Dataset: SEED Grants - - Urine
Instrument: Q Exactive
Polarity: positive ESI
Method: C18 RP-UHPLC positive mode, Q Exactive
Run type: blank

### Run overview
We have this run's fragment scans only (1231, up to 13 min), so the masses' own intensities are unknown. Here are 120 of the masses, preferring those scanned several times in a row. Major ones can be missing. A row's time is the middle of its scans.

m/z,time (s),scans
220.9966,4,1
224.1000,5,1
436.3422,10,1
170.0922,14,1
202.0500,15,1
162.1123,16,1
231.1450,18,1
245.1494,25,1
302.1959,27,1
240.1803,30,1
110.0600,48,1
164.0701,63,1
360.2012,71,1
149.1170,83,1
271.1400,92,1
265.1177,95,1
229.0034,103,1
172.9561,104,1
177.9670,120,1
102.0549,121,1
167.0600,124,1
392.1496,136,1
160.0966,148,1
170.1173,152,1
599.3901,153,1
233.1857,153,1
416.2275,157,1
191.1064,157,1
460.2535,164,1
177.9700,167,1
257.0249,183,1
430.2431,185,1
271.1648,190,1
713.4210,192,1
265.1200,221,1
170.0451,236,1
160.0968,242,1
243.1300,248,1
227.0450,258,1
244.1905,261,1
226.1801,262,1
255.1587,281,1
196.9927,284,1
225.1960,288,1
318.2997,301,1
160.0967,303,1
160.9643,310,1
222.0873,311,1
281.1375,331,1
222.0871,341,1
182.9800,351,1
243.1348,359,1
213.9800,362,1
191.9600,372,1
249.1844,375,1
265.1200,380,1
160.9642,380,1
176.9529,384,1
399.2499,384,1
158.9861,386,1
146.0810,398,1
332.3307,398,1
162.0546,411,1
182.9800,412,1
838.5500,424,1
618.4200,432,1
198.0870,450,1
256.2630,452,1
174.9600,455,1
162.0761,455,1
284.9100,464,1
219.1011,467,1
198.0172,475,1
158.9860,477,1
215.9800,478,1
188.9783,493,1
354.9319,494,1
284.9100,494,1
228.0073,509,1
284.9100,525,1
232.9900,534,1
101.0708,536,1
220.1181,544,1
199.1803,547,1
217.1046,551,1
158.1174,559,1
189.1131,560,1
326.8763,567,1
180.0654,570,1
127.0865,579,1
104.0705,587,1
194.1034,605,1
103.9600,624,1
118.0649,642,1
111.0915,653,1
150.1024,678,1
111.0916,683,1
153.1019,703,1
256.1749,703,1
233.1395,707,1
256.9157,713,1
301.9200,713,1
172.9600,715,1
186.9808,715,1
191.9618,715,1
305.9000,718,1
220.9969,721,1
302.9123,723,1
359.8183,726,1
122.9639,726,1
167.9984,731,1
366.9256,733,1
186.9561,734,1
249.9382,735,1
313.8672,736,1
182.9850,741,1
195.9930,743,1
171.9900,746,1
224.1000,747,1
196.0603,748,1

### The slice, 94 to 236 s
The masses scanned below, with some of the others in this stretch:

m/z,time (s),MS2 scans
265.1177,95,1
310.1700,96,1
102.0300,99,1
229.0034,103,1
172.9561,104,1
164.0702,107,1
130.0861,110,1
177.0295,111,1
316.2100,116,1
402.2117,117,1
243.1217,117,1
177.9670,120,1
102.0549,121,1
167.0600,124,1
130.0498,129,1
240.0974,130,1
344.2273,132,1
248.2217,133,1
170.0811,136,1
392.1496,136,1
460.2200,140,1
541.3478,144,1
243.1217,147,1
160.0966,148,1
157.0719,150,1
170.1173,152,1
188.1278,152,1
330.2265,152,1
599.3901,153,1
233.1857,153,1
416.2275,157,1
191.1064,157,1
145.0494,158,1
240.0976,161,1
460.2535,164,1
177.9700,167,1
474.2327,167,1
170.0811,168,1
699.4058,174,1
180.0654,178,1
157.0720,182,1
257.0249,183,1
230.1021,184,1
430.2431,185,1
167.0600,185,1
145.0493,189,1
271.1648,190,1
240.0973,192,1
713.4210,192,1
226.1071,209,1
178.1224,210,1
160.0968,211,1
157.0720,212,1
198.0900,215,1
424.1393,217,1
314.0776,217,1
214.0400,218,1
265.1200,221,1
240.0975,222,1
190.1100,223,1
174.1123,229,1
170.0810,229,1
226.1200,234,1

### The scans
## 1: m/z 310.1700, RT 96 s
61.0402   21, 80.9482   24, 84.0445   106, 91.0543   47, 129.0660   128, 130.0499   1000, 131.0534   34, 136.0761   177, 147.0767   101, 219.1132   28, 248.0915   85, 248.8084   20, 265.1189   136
By mass alone: 136.0761 C8H10NO+, 84.0445 C4H6NO+.

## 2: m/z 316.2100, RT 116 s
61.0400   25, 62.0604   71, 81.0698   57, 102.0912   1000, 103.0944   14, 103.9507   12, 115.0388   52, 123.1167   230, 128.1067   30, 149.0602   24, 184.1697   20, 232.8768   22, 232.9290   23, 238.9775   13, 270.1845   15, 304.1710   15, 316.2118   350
Ion C16H30NO5+, likely [M+H]+ of C16H29NO5; structure open. Confidence 0.90. Class: Fatty Acyls.
Chance of each structure for C16H29NO5 [M+H]+:
COC(=O)CCC(=O)OCCN1C(C)(C)CC(O)CC1(C)C: 0.11
CC1(C)CC(OC(=O)CCCC(=O)O)CC(C)(C)N1CCO (in silico): 0.03
COC(=O)CCC(=O)OC1CC(C)(C)N(CCO)C(C)(C)C1 (in silico): 0.03
not listed: 0.83
Annotated peaks:
316.2118 C16H30NO5+ precursor
123.1167 C9H15+
115.0388 C5H7O3+
102.0912 C5H12NO+
81.0698 C6H9+
62.0604 C2H8NO+

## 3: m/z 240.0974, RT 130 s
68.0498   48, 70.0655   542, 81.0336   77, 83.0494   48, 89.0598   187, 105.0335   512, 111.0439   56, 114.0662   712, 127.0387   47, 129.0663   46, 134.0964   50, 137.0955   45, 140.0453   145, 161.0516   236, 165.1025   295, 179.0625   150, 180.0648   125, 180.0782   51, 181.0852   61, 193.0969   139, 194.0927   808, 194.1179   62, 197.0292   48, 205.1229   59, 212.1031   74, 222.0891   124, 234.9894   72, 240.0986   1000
Ion formula probably C10H14N3O4+. Confidence 0.62.
Annotated peaks:
240.0986 C10H14N3O4+ precursor
212.1031 C9H14N3O3+ (CO lost)
194.0927 C9H12N3O2+ (CH2O2 lost)
180.0648 C9H10NO3+ (CH4N2O lost)
165.1025 C9H13N2O+ (CHNO3 lost)
140.0453 C5H6N3O2+
137.0955 C9H13O+
134.0964 C9H12N+
129.0663 C5H9N2O2+
127.0387 C6H7O3+
114.0662 C4H8N3O+
111.0439 C6H7O2+
105.0335 C7H5O+
89.0598 C4H9O2+
83.0494 C5H7O+
81.0336 C5H5O+
70.0655 C4H8N+
68.0498 C4H6N+

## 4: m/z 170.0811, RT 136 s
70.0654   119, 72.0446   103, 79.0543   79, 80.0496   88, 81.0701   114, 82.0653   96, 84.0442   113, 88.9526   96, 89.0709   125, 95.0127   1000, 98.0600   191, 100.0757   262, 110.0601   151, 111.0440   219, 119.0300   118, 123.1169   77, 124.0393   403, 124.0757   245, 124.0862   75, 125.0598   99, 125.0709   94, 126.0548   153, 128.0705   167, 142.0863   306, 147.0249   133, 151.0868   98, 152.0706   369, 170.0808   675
The ion is C8H12NO3+. Confidence 0.99.
Annotated peaks:
170.0808 C8H12NO3+ precursor
152.0706 C8H10NO2+ (H2O lost)
142.0863 C7H12NO2+ (CO lost)
128.0705 C6H10NO2+ (C2H2O lost)
126.0548 C6H8NO2+ (C2H4O lost)
125.0598 C7H9O2+ (CH3NO lost)
124.0757 C7H10NO+ (CH2O2 lost)
124.0393 C6H6NO2+ (C2H6O lost)
111.0440 C6H7O2+ (C2H5NO lost)
110.0601 C6H8NO+ (C2H4O2 lost)
100.0757 C5H10NO+ (C3H2O2 lost)
98.0600 C5H8NO+ (C3H4O2 lost)
95.0127 C5H3O2+ (C3H9NO lost)
84.0442 C4H6NO+ (C4H6O2 lost)
82.0653 C5H8N+ (C3H4O3 lost)
81.0701 C6H9+ (C2H3NO3 lost)
80.0496 C5H6N+ (C3H6O3 lost)
79.0543 C6H7+ (C2H5NO3 lost)
72.0446 C3H6NO+ (C5H6O2 lost)
70.0654 C4H8N+

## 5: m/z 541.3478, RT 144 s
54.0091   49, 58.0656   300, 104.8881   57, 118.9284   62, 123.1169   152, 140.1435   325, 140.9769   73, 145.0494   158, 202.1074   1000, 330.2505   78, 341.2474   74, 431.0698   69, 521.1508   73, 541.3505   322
Ion C28H49N2O8+, likely [M+H]+ of C28H48N2O8; structure open. Confidence 0.88.
Chance of each structure for C28H48N2O8 [M+H]+:
CC1(C)CC(OC(=O)CCC(=O)OCCOC(=O)CCC(=O)OC2CC(C)(C)NC(C)(C)C2)CC(C)(C)N1 (in silico): 0.16
not listed: 0.84
Annotated peaks:
541.3505 C28H49N2O8+ precursor
202.1074 C9H16NO4+
145.0494 C6H9O4+
140.1435 C9H18N+
123.1169 C9H15+
58.0656 C3H8N+

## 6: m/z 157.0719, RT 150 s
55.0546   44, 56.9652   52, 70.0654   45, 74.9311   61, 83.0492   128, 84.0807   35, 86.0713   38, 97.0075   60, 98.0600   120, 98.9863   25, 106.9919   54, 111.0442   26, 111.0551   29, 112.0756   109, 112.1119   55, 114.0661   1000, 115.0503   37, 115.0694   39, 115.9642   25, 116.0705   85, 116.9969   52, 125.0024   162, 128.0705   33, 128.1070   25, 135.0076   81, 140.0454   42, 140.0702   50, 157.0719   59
Ion C5H9N4O2+, likely [M+H]+ of C5H8N4O2; structure open. Confidence 0.97.
Annotated peaks:
157.0719 C5H9N4O2+ precursor
140.0454 C5H6N3O2+ (NH3 lost)
114.0661 C4H8N3O+ (HNCO lost)
70.0654 C4H8N+ (CHN3O2 lost)

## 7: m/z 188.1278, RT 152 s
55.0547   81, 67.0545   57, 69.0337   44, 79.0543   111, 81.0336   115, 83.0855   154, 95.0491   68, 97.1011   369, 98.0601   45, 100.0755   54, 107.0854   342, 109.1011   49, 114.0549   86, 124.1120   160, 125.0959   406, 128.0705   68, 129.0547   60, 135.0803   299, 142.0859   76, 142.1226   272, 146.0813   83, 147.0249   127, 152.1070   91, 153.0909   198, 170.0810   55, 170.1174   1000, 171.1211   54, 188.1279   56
[M+H]+ of C9H17NO3; best candidate, uncertain: 9-amino-9-oxononanoic acid, NC(=O)CCCCCCCC(=O)O. Confidence 0.50. Class: Fatty Acyls.
Chance of each structure for C9H17NO3 [M+H]+:
9-amino-9-oxononanoic acid, NC(=O)CCCCCCCC(=O)O: 0.50
8-amino-7-oxononanoic acid, CC(N)C(=O)CCCCCC(=O)O: 0.07
8-amino-2-methyl-8-oxooctanoic acid, CC(CCCCCC(N)=O)C(=O)O: 0.05
not listed: 0.38
Annotated peaks:
188.1279 C9H18NO3+ precursor
170.1174 C9H16NO2+ (H2O lost)
153.0909 C9H13O2+ (H2O + NH3 lost)
152.1070 C9H14NO+ (2 H2O lost)
146.0813 C6H12NO3+ (C3H6 lost)
142.1226 C8H16NO+ (CH2O2 lost)
142.0859 C7H12NO2+ (C2H6O lost)
135.0803 C9H11O+ (2 H2O + NH3 lost)
129.0547 C6H9O3+ (C3H9N lost)
128.0705 C6H10NO2+ (C3H8O lost)
125.0959 C8H13O+ (CH5NO2 lost)
124.1120 C8H14N+ (CH2O2 + H2O lost)
114.0549 C5H8NO2+ (C4H10O lost)
109.1011 C8H13+ (CH5NO3 lost)
107.0854 C8H11+
100.0755 C5H10NO+ (C4H8O2 lost)
98.0601 C5H8NO+ (C4H10O2 lost)
97.1011 C7H13+ (C2H5NO3 lost)
95.0491 C6H7O+
83.0855 C6H11+
81.0336 C5H5O+
79.0543 C6H7+
69.0337 C4H5O+
67.0545 C5H7+
55.0547 C4H7+

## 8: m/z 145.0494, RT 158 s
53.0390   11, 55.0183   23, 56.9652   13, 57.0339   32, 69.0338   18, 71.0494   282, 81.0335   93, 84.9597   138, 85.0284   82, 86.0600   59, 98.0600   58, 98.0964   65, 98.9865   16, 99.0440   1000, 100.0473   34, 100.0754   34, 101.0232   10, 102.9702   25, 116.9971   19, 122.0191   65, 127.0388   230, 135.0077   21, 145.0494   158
The ion is C6H9O4+. Confidence 1.00.
Annotated peaks:
145.0494 C6H9O4+ precursor
127.0388 C6H7O3+ (H2O lost)
99.0440 C5H7O2+ (CH2O2 lost)
85.0284 C4H5O2+ (C2H4O2 lost)
81.0335 C5H5O+ (CH2O2 + H2O lost)
71.0494 C4H7O+ (C2H2O3 lost)

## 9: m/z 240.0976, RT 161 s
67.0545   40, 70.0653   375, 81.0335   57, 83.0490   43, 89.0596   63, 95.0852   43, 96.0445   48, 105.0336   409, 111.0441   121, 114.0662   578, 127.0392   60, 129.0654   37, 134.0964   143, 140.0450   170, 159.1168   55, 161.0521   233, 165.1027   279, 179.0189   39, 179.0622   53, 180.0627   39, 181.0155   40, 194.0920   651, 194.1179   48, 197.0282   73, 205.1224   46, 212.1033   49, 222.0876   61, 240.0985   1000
Ion formula probably C10H14N3O4+. Confidence 0.62.
Annotated peaks:
240.0985 C10H14N3O4+ precursor
222.0876 C10H12N3O3+ (H2O lost)
212.1033 C9H14N3O3+ (CO lost)
194.0920 C9H12N3O2+ (CH2O2 lost)
165.1027 C9H13N2O+ (CHNO3 lost)
140.0450 C5H6N3O2+
134.0964 C9H12N+
129.0654 C5H9N2O2+
127.0392 C6H7O3+
114.0662 C4H8N3O+
111.0441 C6H7O2+
105.0336 C7H5O+
96.0445 C5H6NO+
95.0852 C7H11+
89.0596 C4H9O2+
83.0490 C5H7O+
81.0335 C5H5O+
70.0653 C4H8N+
67.0545 C5H7+

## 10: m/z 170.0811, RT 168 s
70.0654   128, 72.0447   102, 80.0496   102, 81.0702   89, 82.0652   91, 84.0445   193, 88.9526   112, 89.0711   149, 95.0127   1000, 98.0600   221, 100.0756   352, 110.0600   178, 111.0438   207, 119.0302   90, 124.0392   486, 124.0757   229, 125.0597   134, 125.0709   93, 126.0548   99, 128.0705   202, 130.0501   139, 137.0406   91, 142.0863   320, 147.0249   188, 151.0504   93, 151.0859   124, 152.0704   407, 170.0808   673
The ion is C8H12NO3+. Confidence 0.99.
Annotated peaks:
170.0808 C8H12NO3+ precursor
152.0704 C8H10NO2+ (H2O lost)
142.0863 C7H12NO2+ (CO lost)
130.0501 C5H8NO3+ (C3H4 lost)
128.0705 C6H10NO2+ (C2H2O lost)
126.0548 C6H8NO2+ (C2H4O lost)
125.0597 C7H9O2+ (CH3NO lost)
124.0757 C7H10NO+ (CH2O2 lost)
124.0392 C6H6NO2+ (C2H6O lost)
111.0438 C6H7O2+ (C2H5NO lost)
110.0600 C6H8NO+ (C2H4O2 lost)
100.0756 C5H10NO+ (C3H2O2 lost)
98.0600 C5H8NO+ (C3H4O2 lost)
95.0127 C5H3O2+ (C3H9NO lost)
84.0445 C4H6NO+ (C4H6O2 lost)
82.0652 C5H8N+ (C3H4O3 lost)
81.0702 C6H9+ (C2H3NO3 lost)
80.0496 C5H6N+ (C3H6O3 lost)
72.0447 C3H6NO+ (C5H6O2 lost)
70.0654 C4H8N+

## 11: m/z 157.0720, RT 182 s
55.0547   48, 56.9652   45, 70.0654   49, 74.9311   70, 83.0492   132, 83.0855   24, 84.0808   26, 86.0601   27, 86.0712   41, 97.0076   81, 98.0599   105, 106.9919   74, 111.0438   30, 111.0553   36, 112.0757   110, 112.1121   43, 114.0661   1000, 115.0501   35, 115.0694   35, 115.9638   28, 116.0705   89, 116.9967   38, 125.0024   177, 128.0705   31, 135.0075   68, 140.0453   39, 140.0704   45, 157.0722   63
Ion C5H9N4O2+, likely [M+H]+ of C5H8N4O2; structure open. Confidence 0.97.
Annotated peaks:
157.0722 C5H9N4O2+ precursor
114.0661 C4H8N3O+ (HNCO lost)
86.0712 C3H8N3+ (C2HNO2 lost)
70.0654 C4H8N+ (CHN3O2 lost)

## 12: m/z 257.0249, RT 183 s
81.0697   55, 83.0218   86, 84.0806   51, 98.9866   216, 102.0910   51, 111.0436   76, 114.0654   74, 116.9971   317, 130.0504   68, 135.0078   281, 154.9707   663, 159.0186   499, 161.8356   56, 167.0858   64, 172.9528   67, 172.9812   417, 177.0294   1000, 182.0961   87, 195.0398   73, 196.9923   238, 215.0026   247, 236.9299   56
By mass alone: 130.0504 C5H8NO3+.

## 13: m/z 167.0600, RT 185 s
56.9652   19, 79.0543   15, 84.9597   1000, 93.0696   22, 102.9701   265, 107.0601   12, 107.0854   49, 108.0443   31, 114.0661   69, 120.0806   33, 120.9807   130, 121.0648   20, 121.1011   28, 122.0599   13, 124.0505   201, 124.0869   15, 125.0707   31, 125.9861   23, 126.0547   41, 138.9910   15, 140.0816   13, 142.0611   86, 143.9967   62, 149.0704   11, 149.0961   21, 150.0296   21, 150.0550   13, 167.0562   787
Not annotated.

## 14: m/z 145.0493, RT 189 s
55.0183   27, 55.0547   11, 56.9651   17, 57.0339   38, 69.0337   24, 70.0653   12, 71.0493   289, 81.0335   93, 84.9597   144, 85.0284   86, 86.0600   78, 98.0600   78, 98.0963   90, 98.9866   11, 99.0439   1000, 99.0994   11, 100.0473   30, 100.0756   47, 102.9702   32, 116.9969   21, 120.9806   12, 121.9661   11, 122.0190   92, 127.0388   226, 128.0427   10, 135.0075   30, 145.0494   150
The ion is C6H9O4+. Confidence 1.00.
Annotated peaks:
145.0494 C6H9O4+ precursor
127.0388 C6H7O3+ (H2O lost)
99.0439 C5H7O2+ (CH2O2 lost)
85.0284 C4H5O2+ (C2H4O2 lost)
81.0335 C5H5O+ (CH2O2 + H2O lost)
71.0493 C4H7O+ (C2H2O3 lost)

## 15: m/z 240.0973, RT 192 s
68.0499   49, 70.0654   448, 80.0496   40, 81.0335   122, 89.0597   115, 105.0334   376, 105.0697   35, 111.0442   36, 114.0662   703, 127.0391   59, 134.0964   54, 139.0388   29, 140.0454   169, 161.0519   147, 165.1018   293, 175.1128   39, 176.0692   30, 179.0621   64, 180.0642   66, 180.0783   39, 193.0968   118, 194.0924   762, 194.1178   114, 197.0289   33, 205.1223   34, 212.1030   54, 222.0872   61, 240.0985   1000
Ion formula probably C10H14N3O4+. Confidence 0.62.
Annotated peaks:
240.0985 C10H14N3O4+ precursor
222.0872 C10H12N3O3+ (H2O lost)
212.1030 C9H14N3O3+ (CO lost)
194.0924 C9H12N3O2+ (CH2O2 lost)
165.1018 C9H13N2O+ (CHNO3 lost)
140.0454 C5H6N3O2+
134.0964 C9H12N+
127.0391 C6H7O3+
114.0662 C4H8N3O+
111.0442 C6H7O2+
105.0697 C8H9+
105.0334 C7H5O+
89.0597 C4H9O2+
81.0335 C5H5O+
80.0496 C5H6N+
70.0654 C4H8N+
68.0499 C4H6N+

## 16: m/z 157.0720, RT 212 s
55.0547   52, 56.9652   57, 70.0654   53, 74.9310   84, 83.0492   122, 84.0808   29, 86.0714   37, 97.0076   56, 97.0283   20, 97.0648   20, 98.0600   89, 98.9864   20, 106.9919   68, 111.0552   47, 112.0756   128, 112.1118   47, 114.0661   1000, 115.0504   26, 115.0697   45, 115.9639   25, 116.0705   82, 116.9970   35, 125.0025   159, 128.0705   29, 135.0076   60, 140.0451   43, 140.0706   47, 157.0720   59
Ion C5H9N4O2+, likely [M+H]+ of C5H8N4O2; structure open. Confidence 0.97.
Annotated peaks:
157.0720 C5H9N4O2+ precursor
140.0451 C5H6N3O2+ (NH3 lost)
114.0661 C4H8N3O+ (HNCO lost)
70.0654 C4H8N+ (CHN3O2 lost)

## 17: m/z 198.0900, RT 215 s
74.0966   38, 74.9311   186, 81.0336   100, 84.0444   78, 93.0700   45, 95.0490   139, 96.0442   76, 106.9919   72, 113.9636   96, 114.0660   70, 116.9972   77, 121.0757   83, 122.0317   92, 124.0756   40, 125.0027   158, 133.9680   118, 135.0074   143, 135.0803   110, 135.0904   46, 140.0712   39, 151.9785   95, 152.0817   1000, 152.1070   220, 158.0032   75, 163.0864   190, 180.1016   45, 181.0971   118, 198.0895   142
By mass alone: 135.0803 C9H11O+, 121.0757 C7H9N2+, 96.0442 C5H6NO+, 95.0490 C6H7O+, 84.0444 C4H6NO+, 81.0336 C5H5O+.

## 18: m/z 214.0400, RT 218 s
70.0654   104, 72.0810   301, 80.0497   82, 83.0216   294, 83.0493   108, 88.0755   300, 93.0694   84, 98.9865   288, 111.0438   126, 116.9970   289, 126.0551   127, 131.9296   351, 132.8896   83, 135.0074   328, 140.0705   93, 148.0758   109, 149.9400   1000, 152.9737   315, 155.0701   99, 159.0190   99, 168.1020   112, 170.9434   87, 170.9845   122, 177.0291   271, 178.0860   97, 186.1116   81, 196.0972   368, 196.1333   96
By mass alone: 140.0705 C7H10NO2+, 80.0497 C5H6N+, 72.0810 C4H10N+, 70.0654 C4H8N+.

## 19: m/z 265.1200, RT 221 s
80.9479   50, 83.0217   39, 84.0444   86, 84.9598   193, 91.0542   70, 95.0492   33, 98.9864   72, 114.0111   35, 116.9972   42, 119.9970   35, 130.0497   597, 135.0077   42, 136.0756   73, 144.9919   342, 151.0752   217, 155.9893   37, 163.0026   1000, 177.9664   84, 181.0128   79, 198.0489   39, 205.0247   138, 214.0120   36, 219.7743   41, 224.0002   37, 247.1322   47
By mass alone: 136.0756 C8H10NO+, 130.0497 C5H8NO3+, 91.0542 C7H7+, 84.0444 C4H6NO+.

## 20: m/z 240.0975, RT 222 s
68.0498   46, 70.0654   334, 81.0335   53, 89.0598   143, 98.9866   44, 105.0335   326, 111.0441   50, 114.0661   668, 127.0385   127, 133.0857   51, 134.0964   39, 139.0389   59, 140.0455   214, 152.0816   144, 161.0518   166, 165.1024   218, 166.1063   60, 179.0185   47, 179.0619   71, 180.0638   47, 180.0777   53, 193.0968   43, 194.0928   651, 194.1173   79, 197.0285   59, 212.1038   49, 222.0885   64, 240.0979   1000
Ion formula probably C10H14N3O4+. Confidence 0.62.
Annotated peaks:
240.0979 C10H14N3O4+ precursor
212.1038 C9H14N3O3+ (CO lost)
194.0928 C9H12N3O2+ (CH2O2 lost)
165.1024 C9H13N2O+ (CHNO3 lost)
152.0816 C7H10N3O+ (C3H4O3 lost)
140.0455 C5H6N3O2+
139.0389 C7H7O3+
134.0964 C9H12N+
127.0385 C6H7O3+
114.0661 C4H8N3O+
111.0441 C6H7O2+
105.0335 C7H5O+
89.0598 C4H9O2+
81.0335 C5H5O+
70.0654 C4H8N+
68.0498 C4H6N+

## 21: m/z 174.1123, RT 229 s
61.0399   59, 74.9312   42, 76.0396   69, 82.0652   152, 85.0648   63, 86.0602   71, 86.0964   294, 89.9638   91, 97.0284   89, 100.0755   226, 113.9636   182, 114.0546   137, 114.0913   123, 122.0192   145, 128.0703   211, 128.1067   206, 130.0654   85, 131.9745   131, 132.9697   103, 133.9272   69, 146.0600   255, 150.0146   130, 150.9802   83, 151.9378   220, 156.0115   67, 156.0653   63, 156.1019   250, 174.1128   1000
Ion C8H16NO3+, likely [M+H]+ of C8H15NO3; structure open. Confidence 0.95.
Chance of each structure for C8H15NO3 [M+H]+:
N-acetyl-l-leucine, CC(=O)NC(CC(C)C)C(=O)O: 0.16
N-Acetyl-allo-isoleucine, CCC(C)C(NC(C)=O)C(=O)O: 0.04
N-acetyl-d-norleucine, CCCCC(NC(C)=O)C(=O)O: 0.04
not listed: 0.76
Annotated peaks:
174.1128 C8H16NO3+ precursor
156.1019 C8H14NO2+ (H2O lost)
128.1067 C7H14NO+ (CH2O2 lost)
128.0703 C6H10NO2+ (C2H6O lost)
114.0913 C6H12NO+ (C2H4O2 lost)
114.0546 C5H8NO2+ (C3H8O lost)
100.0755 C5H10NO+ (C3H6O2 lost)
97.0284 C5H5O2+
86.0964 C5H12N+ (C3H4O3 lost)
86.0602 C4H8NO+ (C4H8O2 lost)
85.0648 C5H9O+ (C3H7NO2 lost)
82.0652 C5H8N+ (C3H8O3 lost)
76.0396 C2H6NO2+ (C6H10O lost)

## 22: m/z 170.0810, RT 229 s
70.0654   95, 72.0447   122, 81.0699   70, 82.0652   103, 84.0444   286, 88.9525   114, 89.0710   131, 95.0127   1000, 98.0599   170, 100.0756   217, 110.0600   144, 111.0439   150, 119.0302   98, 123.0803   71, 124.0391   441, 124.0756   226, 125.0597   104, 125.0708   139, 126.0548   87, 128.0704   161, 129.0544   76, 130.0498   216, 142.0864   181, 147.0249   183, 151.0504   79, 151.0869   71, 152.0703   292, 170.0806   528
The ion is C8H12NO3+. Confidence 0.99.
Annotated peaks:
170.0806 C8H12NO3+ precursor
152.0703 C8H10NO2+ (H2O lost)
142.0864 C7H12NO2+ (CO lost)
130.0498 C5H8NO3+ (C3H4 lost)
129.0544 C6H9O3+ (C2H3N lost)
128.0704 C6H10NO2+ (C2H2O lost)
126.0548 C6H8NO2+ (C2H4O lost)
125.0597 C7H9O2+ (CH3NO lost)
124.0756 C7H10NO+ (CH2O2 lost)
124.0391 C6H6NO2+ (C2H6O lost)
111.0439 C6H7O2+ (C2H5NO lost)
110.0600 C6H8NO+ (C2H4O2 lost)
100.0756 C5H10NO+ (C3H2O2 lost)
98.0599 C5H8NO+ (C3H4O2 lost)
95.0127 C5H3O2+ (C3H9NO lost)
84.0444 C4H6NO+ (C4H6O2 lost)
82.0652 C5H8N+ (C3H4O3 lost)
81.0699 C6H9+ (C2H3NO3 lost)
72.0447 C3H6NO+ (C5H6O2 lost)
70.0654 C4H8N+

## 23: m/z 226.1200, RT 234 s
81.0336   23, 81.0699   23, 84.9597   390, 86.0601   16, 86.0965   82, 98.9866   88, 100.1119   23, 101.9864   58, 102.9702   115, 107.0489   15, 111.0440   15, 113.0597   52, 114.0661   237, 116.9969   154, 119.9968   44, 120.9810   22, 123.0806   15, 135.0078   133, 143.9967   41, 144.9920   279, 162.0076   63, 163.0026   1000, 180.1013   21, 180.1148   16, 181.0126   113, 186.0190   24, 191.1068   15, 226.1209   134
By mass alone: 114.0661 C4H8N3O+, 113.0597 C6H9O2+, 86.0965 C5H12N+.

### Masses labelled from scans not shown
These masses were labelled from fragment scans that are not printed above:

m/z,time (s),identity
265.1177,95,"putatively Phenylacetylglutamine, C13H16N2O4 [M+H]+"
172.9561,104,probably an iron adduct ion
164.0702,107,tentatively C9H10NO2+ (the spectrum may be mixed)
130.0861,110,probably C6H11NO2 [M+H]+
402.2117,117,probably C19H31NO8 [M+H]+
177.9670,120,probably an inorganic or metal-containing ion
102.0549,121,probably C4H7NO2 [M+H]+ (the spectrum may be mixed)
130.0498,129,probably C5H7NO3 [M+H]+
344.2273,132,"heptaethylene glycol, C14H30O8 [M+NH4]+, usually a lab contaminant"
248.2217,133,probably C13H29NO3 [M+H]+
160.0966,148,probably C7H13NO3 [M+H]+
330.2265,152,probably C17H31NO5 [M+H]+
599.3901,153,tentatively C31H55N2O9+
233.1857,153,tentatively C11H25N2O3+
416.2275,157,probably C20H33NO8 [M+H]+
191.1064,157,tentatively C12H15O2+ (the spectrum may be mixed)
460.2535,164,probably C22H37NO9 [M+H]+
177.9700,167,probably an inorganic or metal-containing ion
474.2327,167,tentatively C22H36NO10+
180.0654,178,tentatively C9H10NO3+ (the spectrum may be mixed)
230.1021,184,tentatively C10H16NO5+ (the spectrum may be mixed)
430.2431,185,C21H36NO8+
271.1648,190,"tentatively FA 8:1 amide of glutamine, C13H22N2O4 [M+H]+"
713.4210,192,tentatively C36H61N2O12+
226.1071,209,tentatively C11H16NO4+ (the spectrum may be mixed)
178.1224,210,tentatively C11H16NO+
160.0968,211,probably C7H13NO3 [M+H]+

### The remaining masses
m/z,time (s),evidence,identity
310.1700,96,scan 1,not assigned
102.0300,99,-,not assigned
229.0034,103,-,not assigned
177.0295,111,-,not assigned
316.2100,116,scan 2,probably C16H29NO5 [M+H]+
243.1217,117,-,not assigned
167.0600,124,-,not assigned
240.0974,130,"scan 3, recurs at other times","tentatively C10H14N3O4+ (perhaps background, or a peak's tail)"
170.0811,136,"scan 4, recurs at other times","C8H12NO3+ (perhaps background, or a peak's tail)"
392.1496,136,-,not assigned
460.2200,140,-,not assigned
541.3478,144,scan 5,probably C28H48N2O8 [M+H]+
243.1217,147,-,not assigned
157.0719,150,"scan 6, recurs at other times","probably C5H8N4O2 [M+H]+ (perhaps background, or a peak's tail)"
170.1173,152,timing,probably [M+H-H2O]+ of the molecule that gives 188.1278 (tentatively 9-amino-9-oxononanoic acid)
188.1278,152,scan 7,"tentatively 9-amino-9-oxononanoic acid, C9H17NO3 [M+H]+"
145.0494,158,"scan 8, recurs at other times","C6H9O4+ (perhaps background, or a peak's tail)"
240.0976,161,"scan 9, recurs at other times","tentatively C10H14N3O4+ (perhaps background, or a peak's tail)"
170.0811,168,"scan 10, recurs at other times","C8H12NO3+ (perhaps background, or a peak's tail)"
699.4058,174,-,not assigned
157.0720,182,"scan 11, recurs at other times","probably C5H8N4O2 [M+H]+ (perhaps background, or a peak's tail)"
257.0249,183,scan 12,not assigned
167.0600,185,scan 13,not assigned
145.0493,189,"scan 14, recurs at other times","C6H9O4+ (perhaps background, or a peak's tail)"
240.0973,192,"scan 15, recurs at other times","tentatively C10H14N3O4+ (perhaps background, or a peak's tail)"
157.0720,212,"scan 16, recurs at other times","probably C5H8N4O2 [M+H]+ (perhaps background, or a peak's tail)"
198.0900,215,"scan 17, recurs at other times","not assigned (perhaps background, or a peak's tail)"
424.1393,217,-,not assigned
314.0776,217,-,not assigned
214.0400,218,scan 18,not assigned
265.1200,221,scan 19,not assigned
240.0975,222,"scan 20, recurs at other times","tentatively C10H14N3O4+ (perhaps background, or a peak's tail)"
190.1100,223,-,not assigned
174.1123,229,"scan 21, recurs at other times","probably C8H15NO3 [M+H]+ (perhaps background, or a peak's tail)"
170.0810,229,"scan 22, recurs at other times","C8H12NO3+ (perhaps background, or a peak's tail)"
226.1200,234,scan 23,not assigned

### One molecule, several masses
- At 152 s, 2 masses probably come from one molecule, tentatively 9-amino-9-oxononanoic acid (C9H17NO3): 188.1278 [M+H]+ and 170.1173 [M+H-H2O]+.